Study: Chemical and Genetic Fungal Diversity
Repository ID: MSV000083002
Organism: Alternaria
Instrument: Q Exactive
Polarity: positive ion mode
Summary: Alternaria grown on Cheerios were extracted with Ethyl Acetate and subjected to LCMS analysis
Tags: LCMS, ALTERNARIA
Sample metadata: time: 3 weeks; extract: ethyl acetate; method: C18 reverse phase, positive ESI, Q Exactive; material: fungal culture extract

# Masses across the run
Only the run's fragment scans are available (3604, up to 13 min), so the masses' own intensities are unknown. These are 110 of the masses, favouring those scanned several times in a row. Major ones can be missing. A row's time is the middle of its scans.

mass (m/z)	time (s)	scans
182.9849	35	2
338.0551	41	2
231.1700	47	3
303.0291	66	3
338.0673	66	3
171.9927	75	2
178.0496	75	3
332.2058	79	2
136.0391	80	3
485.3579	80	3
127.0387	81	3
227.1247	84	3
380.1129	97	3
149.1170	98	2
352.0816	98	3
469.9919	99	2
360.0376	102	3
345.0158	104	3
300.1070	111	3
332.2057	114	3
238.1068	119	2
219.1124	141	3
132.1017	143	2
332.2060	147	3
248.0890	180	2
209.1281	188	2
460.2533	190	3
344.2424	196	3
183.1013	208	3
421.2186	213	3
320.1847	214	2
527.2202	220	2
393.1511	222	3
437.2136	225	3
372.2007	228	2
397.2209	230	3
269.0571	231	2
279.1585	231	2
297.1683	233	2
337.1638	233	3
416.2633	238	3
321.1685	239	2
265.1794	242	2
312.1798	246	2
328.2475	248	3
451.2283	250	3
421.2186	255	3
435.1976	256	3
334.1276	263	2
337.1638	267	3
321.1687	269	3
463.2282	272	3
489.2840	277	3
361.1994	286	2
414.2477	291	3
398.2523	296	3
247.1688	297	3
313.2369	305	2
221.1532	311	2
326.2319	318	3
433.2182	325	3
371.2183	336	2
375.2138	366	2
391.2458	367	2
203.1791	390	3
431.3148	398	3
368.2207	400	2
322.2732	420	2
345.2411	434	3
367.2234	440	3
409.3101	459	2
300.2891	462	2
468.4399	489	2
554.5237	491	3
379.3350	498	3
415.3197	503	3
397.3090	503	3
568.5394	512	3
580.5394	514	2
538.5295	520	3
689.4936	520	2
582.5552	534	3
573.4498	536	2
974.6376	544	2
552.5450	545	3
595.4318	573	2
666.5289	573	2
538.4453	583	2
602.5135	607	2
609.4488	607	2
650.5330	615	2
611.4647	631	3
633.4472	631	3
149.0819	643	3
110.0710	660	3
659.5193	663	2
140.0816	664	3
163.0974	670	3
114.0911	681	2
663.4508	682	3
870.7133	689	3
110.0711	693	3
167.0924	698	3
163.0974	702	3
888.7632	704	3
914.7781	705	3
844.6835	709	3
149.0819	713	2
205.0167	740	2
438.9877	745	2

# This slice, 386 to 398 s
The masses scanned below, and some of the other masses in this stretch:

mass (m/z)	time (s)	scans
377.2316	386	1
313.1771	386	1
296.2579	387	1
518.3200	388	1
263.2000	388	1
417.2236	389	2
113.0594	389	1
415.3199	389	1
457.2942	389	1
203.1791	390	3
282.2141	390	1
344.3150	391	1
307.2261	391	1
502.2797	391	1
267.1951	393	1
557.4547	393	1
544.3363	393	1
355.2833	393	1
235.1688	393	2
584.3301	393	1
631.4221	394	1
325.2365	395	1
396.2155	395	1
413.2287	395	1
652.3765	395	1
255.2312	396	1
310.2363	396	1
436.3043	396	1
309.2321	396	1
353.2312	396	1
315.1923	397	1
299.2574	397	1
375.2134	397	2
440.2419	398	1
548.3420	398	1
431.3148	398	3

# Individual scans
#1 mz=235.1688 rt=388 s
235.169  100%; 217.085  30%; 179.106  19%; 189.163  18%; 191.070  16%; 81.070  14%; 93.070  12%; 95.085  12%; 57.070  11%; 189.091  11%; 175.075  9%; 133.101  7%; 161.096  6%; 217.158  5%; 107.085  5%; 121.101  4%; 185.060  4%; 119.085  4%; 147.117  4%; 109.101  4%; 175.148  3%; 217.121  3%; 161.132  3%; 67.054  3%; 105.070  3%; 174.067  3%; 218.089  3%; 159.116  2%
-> Likely formula C15H22O2 ([M+H]+, ion C15H23O2+). Confidence 0.92.
Assigned peaks:
  m/z 57.070 C4H9+ (C11H14O2 lost)
  m/z 67.054 C5H7+ (C10H16O2 lost)
  m/z 81.070 C6H9+ (C9H14O2 lost)
  m/z 93.070 C7H9+ (C8H14O2 lost)
  m/z 95.085 C7H11+ (C8H12O2 lost)
  m/z 105.070 C8H9+ (C7H14O2 lost)
  m/z 107.085 C8H11+ (C7H12O2 lost)
  m/z 109.101 C8H13+ (C7H10O2 lost)
  m/z 119.085 C9H11+ (C6H12O2 lost)
  m/z 159.116 C12H15+ (C3H8O2 lost)
  m/z 161.096 C11H13O+ (C4H10O lost)
  m/z 161.132 C12H17+ (C3H6O2 lost)
  m/z 175.148 C13H19+ (C2H4O2 lost)
  m/z 179.106 C11H15O2+ (C4H8 lost)
  m/z 189.163 C14H21+ (CH2O2 lost)
  m/z 217.158 C15H21O+ (H2O lost)
  m/z 235.169 C15H23O2+ (precursor)
Chance of each structure for C15H22O2 [M+H]+:
  3,5-Ditert-butyl-4-hydroxybenzaldehyde, CC(C)(C)c1cc(C=O)cc(C(C)(C)C)c1O, p=0.37
  3,5-Di-tert-butylsalicylaldehyde, CC(C)(C)c1cc(C=O)c(O)c(C(C)(C)C)c1, p=0.19
  3,5-Di-tert-butylbenzoic acid, CC(C)(C)c1cc(C(=O)O)cc(C(C)(C)C)c1, p=0.04
  other, p=0.40

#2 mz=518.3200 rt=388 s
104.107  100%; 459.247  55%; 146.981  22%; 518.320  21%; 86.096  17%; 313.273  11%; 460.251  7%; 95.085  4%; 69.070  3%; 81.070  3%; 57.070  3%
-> C24H50NO7P, seen as [M+Na]+: LPC 16:0. (lysophosphatidylcholine).
Assigned peaks:
  m/z 57.070 C4H9+
  m/z 69.070 C5H9+
  m/z 81.070 C6H9+
  m/z 86.096 C5H12N+
  m/z 95.085 C7H11+
  m/z 104.107 C5H14NO+
  m/z 146.981 C2H5NaO4P+
  m/z 313.273 C19H37O3+
  m/z 459.247 C21H41NaO7P+ (C3H9N lost)
  m/z 518.320 C24H50NNaO7P+ (precursor)

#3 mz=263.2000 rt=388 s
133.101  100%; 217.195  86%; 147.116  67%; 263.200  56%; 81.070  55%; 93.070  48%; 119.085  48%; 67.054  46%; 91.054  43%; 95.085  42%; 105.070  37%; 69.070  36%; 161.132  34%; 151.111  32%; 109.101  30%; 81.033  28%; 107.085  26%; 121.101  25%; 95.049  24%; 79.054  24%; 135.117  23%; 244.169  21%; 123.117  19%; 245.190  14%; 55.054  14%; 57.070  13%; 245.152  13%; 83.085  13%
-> Ion formula C17H27O2+; adduct and structure open. Confidence 1.00.
Assigned peaks:
  m/z 55.054 C4H7+
  m/z 57.070 C4H9+
  m/z 67.054 C5H7+ (C12H20O2 lost)
  m/z 69.070 C5H9+ (C12H18O2 lost)
  m/z 79.054 C6H7+ (C11H20O2 lost)
  m/z 81.033 C5H5O+ (C12H22O lost)
  m/z 81.070 C6H9+ (C11H18O2 lost)
  m/z 83.085 C6H11+ (C11H16O2 lost)
  m/z 91.054 C7H7+ (C10H20O2 lost)
  m/z 93.070 C7H9+ (C10H18O2 lost)
  m/z 95.049 C6H7O+ (C11H20O lost)
  m/z 95.085 C7H11+ (C10H16O2 lost)
  m/z 105.070 C8H9+ (C9H18O2 lost)
  m/z 107.085 C8H11+ (C9H16O2 lost)
  m/z 109.101 C8H13+ (C9H14O2 lost)
  m/z 119.085 C9H11+ (C8H16O2 lost)
  m/z 123.117 C9H15+ (C8H12O2 lost)
  m/z 135.117 C10H15+ (C7H12O2 lost)
  m/z 151.111 C10H15O+ (C7H12O lost)
  m/z 161.132 C12H17+ (C5H10O2 lost)
  m/z 217.195 C16H25+ (CH2O2 lost)
  m/z 245.190 C17H25O+ (H2O lost)
  m/z 263.200 C17H27O2+ (precursor)

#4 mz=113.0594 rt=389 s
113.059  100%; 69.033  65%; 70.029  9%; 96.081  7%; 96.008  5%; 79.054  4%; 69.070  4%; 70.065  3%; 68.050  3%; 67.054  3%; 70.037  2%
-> [M+H-H2O]+ of C6H10O3; best candidate, uncertain: (Hydroxyethyl)methacrylate, C=C(C)C(=O)OCCO. Confidence 0.67.
Assigned peaks:
  m/z 69.033 C4H5O+ (C2H4O lost)
  m/z 69.070 C5H9+ (CO2 lost)
  m/z 113.059 C6H9O2+ (precursor)
Chance of each structure for C6H10O3 [M+H-H2O]+:
  (Hydroxyethyl)methacrylate, C=C(C)C(=O)OCCO, p=0.67
  other, p=0.33

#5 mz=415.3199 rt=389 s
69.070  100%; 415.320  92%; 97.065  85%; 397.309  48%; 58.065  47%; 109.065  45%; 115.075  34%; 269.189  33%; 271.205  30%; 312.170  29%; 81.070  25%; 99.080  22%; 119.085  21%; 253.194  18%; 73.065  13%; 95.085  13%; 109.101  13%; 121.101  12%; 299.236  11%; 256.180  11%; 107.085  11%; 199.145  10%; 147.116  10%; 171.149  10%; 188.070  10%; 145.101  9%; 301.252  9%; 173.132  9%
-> Ion formula C27H43O3+; adduct and structure open. Confidence 1.00. Class: Steroids and steroid derivatives.
Assigned peaks:
  m/z 69.070 C5H9+
  m/z 73.065 C4H9O+
  m/z 81.070 C6H9+
  m/z 95.085 C7H11+
  m/z 97.065 C6H9O+
  m/z 99.080 C6H11O+
  m/z 107.085 C8H11+
  m/z 109.065 C7H9O+
  m/z 109.101 C8H13+
  m/z 115.075 C6H11O2+
  m/z 119.085 C9H11+
  m/z 145.101 C11H13+
  m/z 173.132 C13H17+
  m/z 253.194 C19H25+ (C8H18O3 lost)
  m/z 269.189 C19H25O+ (C8H18O2 lost)
  m/z 271.205 C19H27O+ (C8H16O2 lost)
  m/z 299.236 C21H31O+ (C6H12O2 lost)
  m/z 301.252 C21H33O+ (C6H10O2 lost)
  m/z 397.309 C27H41O2+ (H2O lost)
  m/z 415.320 C27H43O3+ (precursor)

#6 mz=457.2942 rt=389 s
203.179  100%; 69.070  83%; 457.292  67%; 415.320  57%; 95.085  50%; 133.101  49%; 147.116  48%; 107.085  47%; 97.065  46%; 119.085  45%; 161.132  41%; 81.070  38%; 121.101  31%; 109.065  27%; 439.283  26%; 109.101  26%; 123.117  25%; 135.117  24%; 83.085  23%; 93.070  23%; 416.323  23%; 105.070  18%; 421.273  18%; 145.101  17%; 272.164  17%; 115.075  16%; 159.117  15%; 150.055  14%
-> Ion formula C28H41O5+; adduct and structure open. Confidence 0.99.
Assigned peaks:
  m/z 69.070 C5H9+
  m/z 81.070 C6H9+
  m/z 83.085 C6H11+
  m/z 93.070 C7H9+
  m/z 95.085 C7H11+
  m/z 97.065 C6H9O+
  m/z 105.070 C8H9+
  m/z 107.085 C8H11+
  m/z 109.065 C7H9O+
  m/z 109.101 C8H13+
  m/z 115.075 C6H11O2+
  m/z 119.085 C9H11+
  m/z 123.117 C9H15+
  m/z 135.117 C10H15+
  m/z 145.101 C11H13+
  m/z 159.117 C12H15+
  m/z 161.132 C12H17+
  m/z 203.179 C15H23+
  m/z 421.273 C28H37O3+ (2 H2O lost)
  m/z 439.283 C28H39O4+ (H2O lost)
  m/z 457.292 C28H41O5+ (precursor)

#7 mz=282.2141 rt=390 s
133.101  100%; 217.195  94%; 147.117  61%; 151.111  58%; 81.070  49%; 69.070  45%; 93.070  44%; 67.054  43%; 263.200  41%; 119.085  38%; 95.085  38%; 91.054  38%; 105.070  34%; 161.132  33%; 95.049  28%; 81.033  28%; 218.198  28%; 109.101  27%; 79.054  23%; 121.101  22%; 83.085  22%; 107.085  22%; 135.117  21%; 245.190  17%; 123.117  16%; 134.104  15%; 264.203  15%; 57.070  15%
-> Tentative composition C17H29O3+. The selected precursor is its M+1 isotope peak. Confidence 0.62.

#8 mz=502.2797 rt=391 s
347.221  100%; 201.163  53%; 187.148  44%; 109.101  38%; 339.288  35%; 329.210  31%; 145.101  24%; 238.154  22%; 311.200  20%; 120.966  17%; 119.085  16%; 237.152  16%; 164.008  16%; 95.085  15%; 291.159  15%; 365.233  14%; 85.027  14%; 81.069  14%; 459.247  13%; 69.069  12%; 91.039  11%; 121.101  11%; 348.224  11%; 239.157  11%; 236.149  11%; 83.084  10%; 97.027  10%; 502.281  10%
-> Small ions: 145.101 C11H13+, 119.085 C9H11+, 109.101 C8H13+, 95.085 C7H11+, 91.039 C3H7O3+. Formula: undetermined. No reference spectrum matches.

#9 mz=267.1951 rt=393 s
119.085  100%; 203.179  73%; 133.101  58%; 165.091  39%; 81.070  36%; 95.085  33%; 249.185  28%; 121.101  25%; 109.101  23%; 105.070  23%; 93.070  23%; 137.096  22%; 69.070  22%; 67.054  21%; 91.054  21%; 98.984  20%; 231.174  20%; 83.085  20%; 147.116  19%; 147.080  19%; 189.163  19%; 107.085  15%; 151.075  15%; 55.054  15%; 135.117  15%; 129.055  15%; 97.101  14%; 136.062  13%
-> Ion formula C16H27O3+; adduct and structure open. Confidence 0.99.
Assigned peaks:
  m/z 55.054 C4H7+
  m/z 67.054 C5H7+
  m/z 69.070 C5H9+ (C11H18O3 lost)
  m/z 81.070 C6H9+ (C10H18O3 lost)
  m/z 83.085 C6H11+ (C10H16O3 lost)
  m/z 91.054 C7H7+ (C9H20O3 lost)
  m/z 93.070 C7H9+ (C9H18O3 lost)
  m/z 95.085 C7H11+ (C9H16O3 lost)
  m/z 97.101 C7H13+ (C9H14O3 lost)
  m/z 105.070 C8H9+ (C8H18O3 lost)
  m/z 107.085 C8H11+ (C8H16O3 lost)
  m/z 109.101 C8H13+ (C8H14O3 lost)
  m/z 119.085 C9H11+ (C7H16O3 lost)
  m/z 129.055 C6H9O3+ (C10H18 lost)
  m/z 135.117 C10H15+ (C6H12O3 lost)
  m/z 137.096 C9H13O+ (C7H14O2 lost)
  m/z 151.075 C9H11O2+ (C7H16O lost)
  m/z 165.091 C10H13O2+ (C6H14O lost)
  m/z 189.163 C14H21+ (C2H6O3 lost)
  m/z 203.179 C15H23+ (CH2O2 + H2O lost)
  m/z 231.174 C16H23O+ (2 H2O lost)
  m/z 249.185 C16H25O2+ (H2O lost)

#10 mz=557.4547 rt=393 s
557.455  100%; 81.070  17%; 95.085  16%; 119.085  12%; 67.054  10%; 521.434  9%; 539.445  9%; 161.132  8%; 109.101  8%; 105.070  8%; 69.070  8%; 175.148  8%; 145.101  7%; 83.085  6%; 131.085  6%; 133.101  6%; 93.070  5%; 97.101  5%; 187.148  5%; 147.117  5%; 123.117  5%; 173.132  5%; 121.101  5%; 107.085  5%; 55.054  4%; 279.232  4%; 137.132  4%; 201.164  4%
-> Tentative composition C36H61O4+. Confidence 0.70.
Assigned peaks:
  m/z 55.054 C4H7+
  m/z 67.054 C5H7+
  m/z 69.070 C5H9+
  m/z 81.070 C6H9+
  m/z 83.085 C6H11+
  m/z 93.070 C7H9+
  m/z 95.085 C7H11+
  m/z 97.101 C7H13+
  m/z 105.070 C8H9+
  m/z 107.085 C8H11+
  m/z 109.101 C8H13+
  m/z 119.085 C9H11+
  m/z 123.117 C9H15+
  m/z 131.085 C10H11+
  m/z 137.132 C10H17+
  m/z 145.101 C11H13+
  m/z 161.132 C12H17+
  m/z 173.132 C13H17+
  m/z 175.148 C13H19+
  m/z 187.148 C14H19+
  m/z 201.164 C15H21+
  m/z 279.232 C18H31O2+
  m/z 521.434 C36H57O2+ (2 H2O lost)
  m/z 539.445 C36H59O3+ (H2O lost)
  m/z 557.455 C36H61O4+ (precursor)

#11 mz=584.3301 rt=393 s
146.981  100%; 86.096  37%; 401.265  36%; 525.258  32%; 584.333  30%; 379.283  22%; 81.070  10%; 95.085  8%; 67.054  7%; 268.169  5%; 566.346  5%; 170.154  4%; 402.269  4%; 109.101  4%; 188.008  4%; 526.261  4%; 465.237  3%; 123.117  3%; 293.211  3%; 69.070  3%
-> Likely formula C28H52NO8P ([M+Na]+, ion C28H52NNaO8P+). Confidence 0.91. Class: Glycerophospholipids.
Assigned peaks:
  m/z 67.054 C5H7+
  m/z 81.070 C6H9+
  m/z 86.096 C5H12N+
  m/z 95.085 C7H11+
  m/z 146.981 C2H5NaO4P+
  m/z 170.154 C10H20NO+
  m/z 268.169 C18H22NO+
  m/z 379.283 C23H39O4+
  m/z 525.258 C25H43NaO8P+ (C3H9N lost)
  m/z 584.333 C28H52NNaO8P+ (precursor)

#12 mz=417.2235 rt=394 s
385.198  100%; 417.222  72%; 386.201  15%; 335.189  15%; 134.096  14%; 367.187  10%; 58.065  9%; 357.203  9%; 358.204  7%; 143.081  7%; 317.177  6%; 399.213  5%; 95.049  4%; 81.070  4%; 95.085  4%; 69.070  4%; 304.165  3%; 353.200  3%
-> Likely formula C22H34O6 ([M+Na]+, ion C22H34NaO6+). Confidence 0.82.
Assigned peaks:
  m/z 357.203 C20H30NaO4+ (C2H4O2 lost)
  m/z 385.198 C21H30NaO5+ (CH4O lost)
  m/z 399.213 C22H32NaO5+ (H2O lost)
  m/z 417.222 C22H34NaO6+ (precursor)

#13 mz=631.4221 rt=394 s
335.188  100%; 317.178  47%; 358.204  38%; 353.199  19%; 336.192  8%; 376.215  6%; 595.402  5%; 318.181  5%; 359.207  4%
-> Tentative composition C33H60NO10+. The selected precursor is its M+1 isotope peak. Confidence 0.52.

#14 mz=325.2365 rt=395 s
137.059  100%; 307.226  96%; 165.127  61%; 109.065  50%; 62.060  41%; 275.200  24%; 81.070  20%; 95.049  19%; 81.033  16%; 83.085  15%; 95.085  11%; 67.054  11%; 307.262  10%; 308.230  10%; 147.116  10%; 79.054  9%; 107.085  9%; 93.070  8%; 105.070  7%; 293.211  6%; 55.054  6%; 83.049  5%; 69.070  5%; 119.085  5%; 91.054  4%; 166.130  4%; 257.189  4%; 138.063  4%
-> Likely formula C19H32O4 ([M+H]+, ion C19H33O4+). Confidence 0.93.
Assigned peaks:
  m/z 55.054 C4H7+
  m/z 67.054 C5H7+
  m/z 69.070 C5H9+
  m/z 79.054 C6H7+
  m/z 81.033 C5H5O+
  m/z 81.070 C6H9+
  m/z 83.049 C5H7O+
  m/z 83.085 C6H11+
  m/z 91.054 C7H7+
  m/z 93.070 C7H9+
  m/z 95.049 C6H7O+
  m/z 95.085 C7H11+
  m/z 105.070 C8H9+
  m/z 107.085 C8H11+
  m/z 109.065 C7H9O+
  m/z 119.085 C9H11+
  m/z 137.059 C8H9O2+ (C11H24O2 lost)
  m/z 165.127 C11H17O+ (C8H16O3 lost)
  m/z 275.200 C18H27O2+
  m/z 293.211 C18H29O3+ (CH4O lost)
  m/z 307.226 C19H31O3+ (H2O lost)

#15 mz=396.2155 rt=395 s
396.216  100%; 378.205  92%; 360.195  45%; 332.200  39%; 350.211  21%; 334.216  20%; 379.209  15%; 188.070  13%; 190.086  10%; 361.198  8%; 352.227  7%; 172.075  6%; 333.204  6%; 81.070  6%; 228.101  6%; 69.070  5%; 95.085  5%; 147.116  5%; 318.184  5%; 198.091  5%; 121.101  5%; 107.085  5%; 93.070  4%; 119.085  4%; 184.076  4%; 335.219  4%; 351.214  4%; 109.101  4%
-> Ion formula C24H30NO4+; adduct and structure open. Confidence 0.93.
Assigned peaks:
  m/z 69.070 C5H9+
  m/z 81.070 C6H9+
  m/z 93.070 C7H9+
  m/z 95.085 C7H11+
  m/z 107.085 C8H11+
  m/z 109.101 C8H13+
  m/z 119.085 C9H11+
  m/z 172.075 C11H10NO+
  m/z 184.076 C12H10NO+
  m/z 188.070 C11H10NO2+
  m/z 190.086 C11H12NO2+
  m/z 198.091 C13H12NO+ (C11H18O3 lost)
  m/z 228.101 C14H14NO2+ (C10H16O2 lost)
  m/z 318.184 C22H24NO+ (C2H6O3 lost)
  m/z 332.200 C23H26NO+ (CH2O2 + H2O lost)
  m/z 334.216 C23H28NO+ (CH2O3 lost)
  m/z 350.211 C23H28NO2+ (CH2O2 lost)
  m/z 352.227 C23H30NO2+ (CO2 lost)
  m/z 360.195 C24H26NO2+ (2 H2O lost)
  m/z 378.205 C24H28NO3+ (H2O lost)
  m/z 396.216 C24H30NO4+ (precursor)

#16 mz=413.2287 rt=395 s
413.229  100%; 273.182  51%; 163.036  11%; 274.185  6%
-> Tentatively Tricycloalternarene D, CC(=O)COC(C)CCCC(C)C1=CCC2(C)OC3=C(CC12)C(=O)C(O)CC3 or a related isomer (C23H34O5, [M+Na]+). Confidence 0.51.
Assigned peaks:
  m/z 163.036 C7H8NaO3+
  m/z 273.182 C16H26NaO2+ (C7H8O3 lost)
  m/z 413.229 C23H34NaO5+ (precursor)
Chance of each structure for C23H34O5 [M+Na]+:
  Tricycloalternarene D, CC(=O)COC(C)CCCC(C)C1=CCC2(C)OC3=C(CC12)C(=O)C(O)CC3, p=0.42
  CC(=O)OCC(C)CCCC(C)C1=CCC2(C)OC3=C(CC12)C(=O)C(O)CC3, p=0.10
  other, p=0.48

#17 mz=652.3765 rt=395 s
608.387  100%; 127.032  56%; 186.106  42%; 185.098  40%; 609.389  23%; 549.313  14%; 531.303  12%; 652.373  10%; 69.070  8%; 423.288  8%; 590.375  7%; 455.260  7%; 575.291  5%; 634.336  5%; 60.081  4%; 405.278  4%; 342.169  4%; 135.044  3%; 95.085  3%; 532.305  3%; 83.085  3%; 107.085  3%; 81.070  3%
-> Neutral losses: CO2 to 608.387. Small ions: 69.070 C5H9+. Formula: undetermined. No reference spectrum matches.

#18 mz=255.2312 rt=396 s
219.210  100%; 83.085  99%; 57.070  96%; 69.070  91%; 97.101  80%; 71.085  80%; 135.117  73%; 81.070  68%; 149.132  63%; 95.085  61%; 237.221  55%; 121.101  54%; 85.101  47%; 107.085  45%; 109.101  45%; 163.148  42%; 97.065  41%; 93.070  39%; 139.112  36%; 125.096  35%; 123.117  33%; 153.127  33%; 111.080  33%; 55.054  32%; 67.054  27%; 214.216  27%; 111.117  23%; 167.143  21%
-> Ion formula C16H31O2+; adduct and structure open. Confidence 1.00. Class: Fatty Acyls.
Assigned peaks:
  m/z 55.054 C4H7+
  m/z 57.070 C4H9+ (C12H22O2 lost)
  m/z 67.054 C5H7+ (C11H24O2 lost)
  m/z 69.070 C5H9+ (C11H22O2 lost)
  m/z 71.085 C5H11+ (C11H20O2 lost)
  m/z 81.070 C6H9+ (C10H22O2 lost)
  m/z 83.085 C6H11+ (C10H20O2 lost)
  m/z 85.101 C6H13+ (C10H18O2 lost)
  m/z 93.070 C7H9+
  m/z 95.085 C7H11+ (C9H20O2 lost)
  m/z 97.065 C6H9O+ (C10H22O lost)
  m/z 97.101 C7H13+ (C9H18O2 lost)
  m/z 107.085 C8H11+
  m/z 109.101 C8H13+ (C8H18O2 lost)
  m/z 111.080 C7H11O+ (C9H20O lost)
  m/z 111.117 C8H15+ (C8H16O2 lost)
  m/z 123.117 C9H15+ (C7H16O2 lost)
  m/z 125.096 C8H13O+ (C8H18O lost)
  m/z 135.117 C10H15+
  m/z 139.112 C9H15O+ (C7H16O lost)
  m/z 153.127 C10H17O+ (C6H14O lost)
  m/z 167.143 C11H19O+ (C5H12O lost)
  m/z 219.210 C16H27+ (2 H2O lost)
  m/z 237.221 C16H29O+ (H2O lost)

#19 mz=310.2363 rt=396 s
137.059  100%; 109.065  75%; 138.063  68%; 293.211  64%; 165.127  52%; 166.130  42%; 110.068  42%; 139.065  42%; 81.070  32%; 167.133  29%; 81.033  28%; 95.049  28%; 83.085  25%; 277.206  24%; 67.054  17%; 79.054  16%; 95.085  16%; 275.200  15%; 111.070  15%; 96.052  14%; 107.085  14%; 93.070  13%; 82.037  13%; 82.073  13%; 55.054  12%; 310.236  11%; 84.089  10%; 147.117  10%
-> Likely formula C18H28O3 ([M+NH4]+, ion C18H32NO3+). Confidence 0.88.
Assigned peaks:
  m/z 55.054 C4H7+
  m/z 67.054 C5H7+
  m/z 79.054 C6H7+
  m/z 81.033 C5H5O+
  m/z 81.070 C6H9+
  m/z 83.085 C6H11+
  m/z 93.070 C7H9+
  m/z 95.049 C6H7O+
  m/z 95.085 C7H11+
  m/z 107.085 C8H11+
  m/z 109.065 C7H9O+
  m/z 137.059 C8H9O2+ (C10H23NO lost)
  m/z 165.127 C11H17O+ (C7H15NO2 lost)
  m/z 275.200 C18H27O2+ (H2O + NH3 lost)
  m/z 293.211 C18H29O3+ (NH3 lost)
  m/z 310.236 C18H32NO3+ (precursor)

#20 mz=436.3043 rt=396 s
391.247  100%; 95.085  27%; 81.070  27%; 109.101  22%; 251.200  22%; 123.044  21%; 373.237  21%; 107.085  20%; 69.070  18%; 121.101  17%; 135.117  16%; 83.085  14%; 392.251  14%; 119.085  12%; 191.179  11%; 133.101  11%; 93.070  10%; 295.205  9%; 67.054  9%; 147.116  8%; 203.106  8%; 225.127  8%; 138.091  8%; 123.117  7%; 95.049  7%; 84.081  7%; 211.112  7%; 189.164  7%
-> Tentative composition C25H42NO5+. Confidence 0.77.
Assigned peaks:
  m/z 67.054 C5H7+
  m/z 69.070 C5H9+
  m/z 81.070 C6H9+
  m/z 83.085 C6H11+
  m/z 93.070 C7H9+
  m/z 95.049 C6H7O+
  m/z 95.085 C7H11+
  m/z 107.085 C8H11+
  m/z 109.101 C8H13+
  m/z 119.085 C9H11+
  m/z 123.044 C7H7O2+
  m/z 123.117 C9H15+
  m/z 135.117 C10H15+
  m/z 189.164 C14H21+
  m/z 191.179 C14H23+
  m/z 203.106 C13H15O2+
  m/z 211.112 C15H15O+
  m/z 225.127 C16H17O+
  m/z 251.200 C16H27O2+ (C9H15NO3 lost)
  m/z 373.237 C23H33O4+
  m/z 391.247 C23H35O5+ (C2H7N lost)

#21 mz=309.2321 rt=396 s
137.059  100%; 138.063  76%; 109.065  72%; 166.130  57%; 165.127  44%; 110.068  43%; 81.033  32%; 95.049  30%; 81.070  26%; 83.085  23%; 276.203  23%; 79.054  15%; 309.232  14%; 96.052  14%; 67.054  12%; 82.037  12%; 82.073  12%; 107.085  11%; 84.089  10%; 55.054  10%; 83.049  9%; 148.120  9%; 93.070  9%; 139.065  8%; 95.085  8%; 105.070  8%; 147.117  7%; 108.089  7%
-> Small ions: 109.065 C7H9O+, 107.085 C8H11+, 105.070 C8H9+, 95.085 C7H11+, 95.049 C6H7O+, 93.070 C7H9+, 83.085 C6H11+, 83.049 C5H7O+, 81.070 C6H9+, 81.033 C5H5O+, 79.054 C6H7+, 67.054 C5H7+, 55.054 C4H7+. Formula: undetermined. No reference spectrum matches.

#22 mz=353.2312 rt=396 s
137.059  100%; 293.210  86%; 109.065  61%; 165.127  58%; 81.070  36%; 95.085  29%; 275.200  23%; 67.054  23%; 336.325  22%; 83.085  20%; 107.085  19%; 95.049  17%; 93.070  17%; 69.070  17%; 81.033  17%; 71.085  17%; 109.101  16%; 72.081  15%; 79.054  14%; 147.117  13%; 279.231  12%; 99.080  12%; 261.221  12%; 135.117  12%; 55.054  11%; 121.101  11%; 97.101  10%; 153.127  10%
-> Likely formula C20H32O5 ([M+H]+, ion C20H33O5+). Confidence 0.82.
Assigned peaks:
  m/z 55.054 C4H7+
  m/z 67.054 C5H7+
  m/z 69.070 C5H9+
  m/z 71.085 C5H11+
  m/z 79.054 C6H7+
  m/z 81.033 C5H5O+
  m/z 81.070 C6H9+
  m/z 83.085 C6H11+
  m/z 93.070 C7H9+
  m/z 95.049 C6H7O+
  m/z 95.085 C7H11+
  m/z 97.101 C7H13+
  m/z 99.080 C6H11O+
  m/z 107.085 C8H11+
  m/z 109.065 C7H9O+
  m/z 109.101 C8H13+
  m/z 135.117 C10H15+
  m/z 137.059 C8H9O2+
  m/z 153.127 C10H17O+
  m/z 165.127 C11H17O+ (C9H16O4 lost)
  m/z 261.221 C18H29O+ (C2H4O4 lost)
  m/z 275.200 C18H27O2+ (C2H6O3 lost)
  m/z 279.231 C18H31O2+ (C2H2O3 lost)
  m/z 293.210 C18H29O3+ (C2H4O2 lost)

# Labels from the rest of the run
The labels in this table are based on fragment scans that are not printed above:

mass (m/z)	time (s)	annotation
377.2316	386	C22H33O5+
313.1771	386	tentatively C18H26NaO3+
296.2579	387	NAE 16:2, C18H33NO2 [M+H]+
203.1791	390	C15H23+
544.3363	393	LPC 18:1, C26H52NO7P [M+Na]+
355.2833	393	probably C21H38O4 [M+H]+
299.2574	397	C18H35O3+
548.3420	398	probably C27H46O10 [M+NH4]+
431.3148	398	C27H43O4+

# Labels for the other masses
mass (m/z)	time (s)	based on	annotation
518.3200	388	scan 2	putatively LPC 16:0, C24H50NO7P [M+Na]+
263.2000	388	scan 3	C17H27O2+
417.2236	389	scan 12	probably C22H34O6 [M+Na]+
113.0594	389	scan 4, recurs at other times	tentatively (Hydroxyethyl)methacrylate, C6H10O3 [M+H-H2O]+, usually a lab contaminant (perhaps background, or a peak's tail)
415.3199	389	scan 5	C27H43O3+
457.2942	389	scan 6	C28H41O5+
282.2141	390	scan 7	perhaps an isotope peak of C17H29O3+
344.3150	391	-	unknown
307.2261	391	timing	probably [M+H-H2O]+ of the molecule that gives 325.2365 (C19H32O4)
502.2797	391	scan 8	unknown
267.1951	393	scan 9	C16H27O3+
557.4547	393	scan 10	tentatively C36H61O4+
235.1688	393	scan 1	probably C15H22O2 [M+H]+
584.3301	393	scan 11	probably C28H52NO8P [M+Na]+
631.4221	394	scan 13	perhaps an isotope peak of C33H60NO10+
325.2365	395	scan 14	probably C19H32O4 [M+H]+
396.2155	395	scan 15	C24H30NO4+
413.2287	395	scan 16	tentatively Tricycloalternarene D or an isomer, C23H34O5 [M+Na]+
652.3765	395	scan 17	unknown
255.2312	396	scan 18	C16H31O2+
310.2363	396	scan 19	probably C18H28O3 [M+NH4]+
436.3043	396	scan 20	tentatively C25H42NO5+
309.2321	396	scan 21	unknown
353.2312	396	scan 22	probably C20H32O5 [M+H]+
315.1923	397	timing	probably [M+Na]+ of the molecule that gives 310.2363 (C18H28O3)
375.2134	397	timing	probably [M+Na]+ of the molecule that gives 353.2312 (C20H32O5)
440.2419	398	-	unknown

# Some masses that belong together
- At 395 s, 2 masses probably come from one molecule, C19H32O4: 325.2365 [M+H]+ and 307.2261 [M+H-H2O]+.
- At 396 s, 2 masses probably come from one molecule, C18H28O3: 310.2363 [M+NH4]+ and 315.1923 [M+Na]+.
- At 396 s, 2 masses probably come from one molecule, C20H32O5: 353.2312 [M+H]+ and 375.2134 [M+Na]+.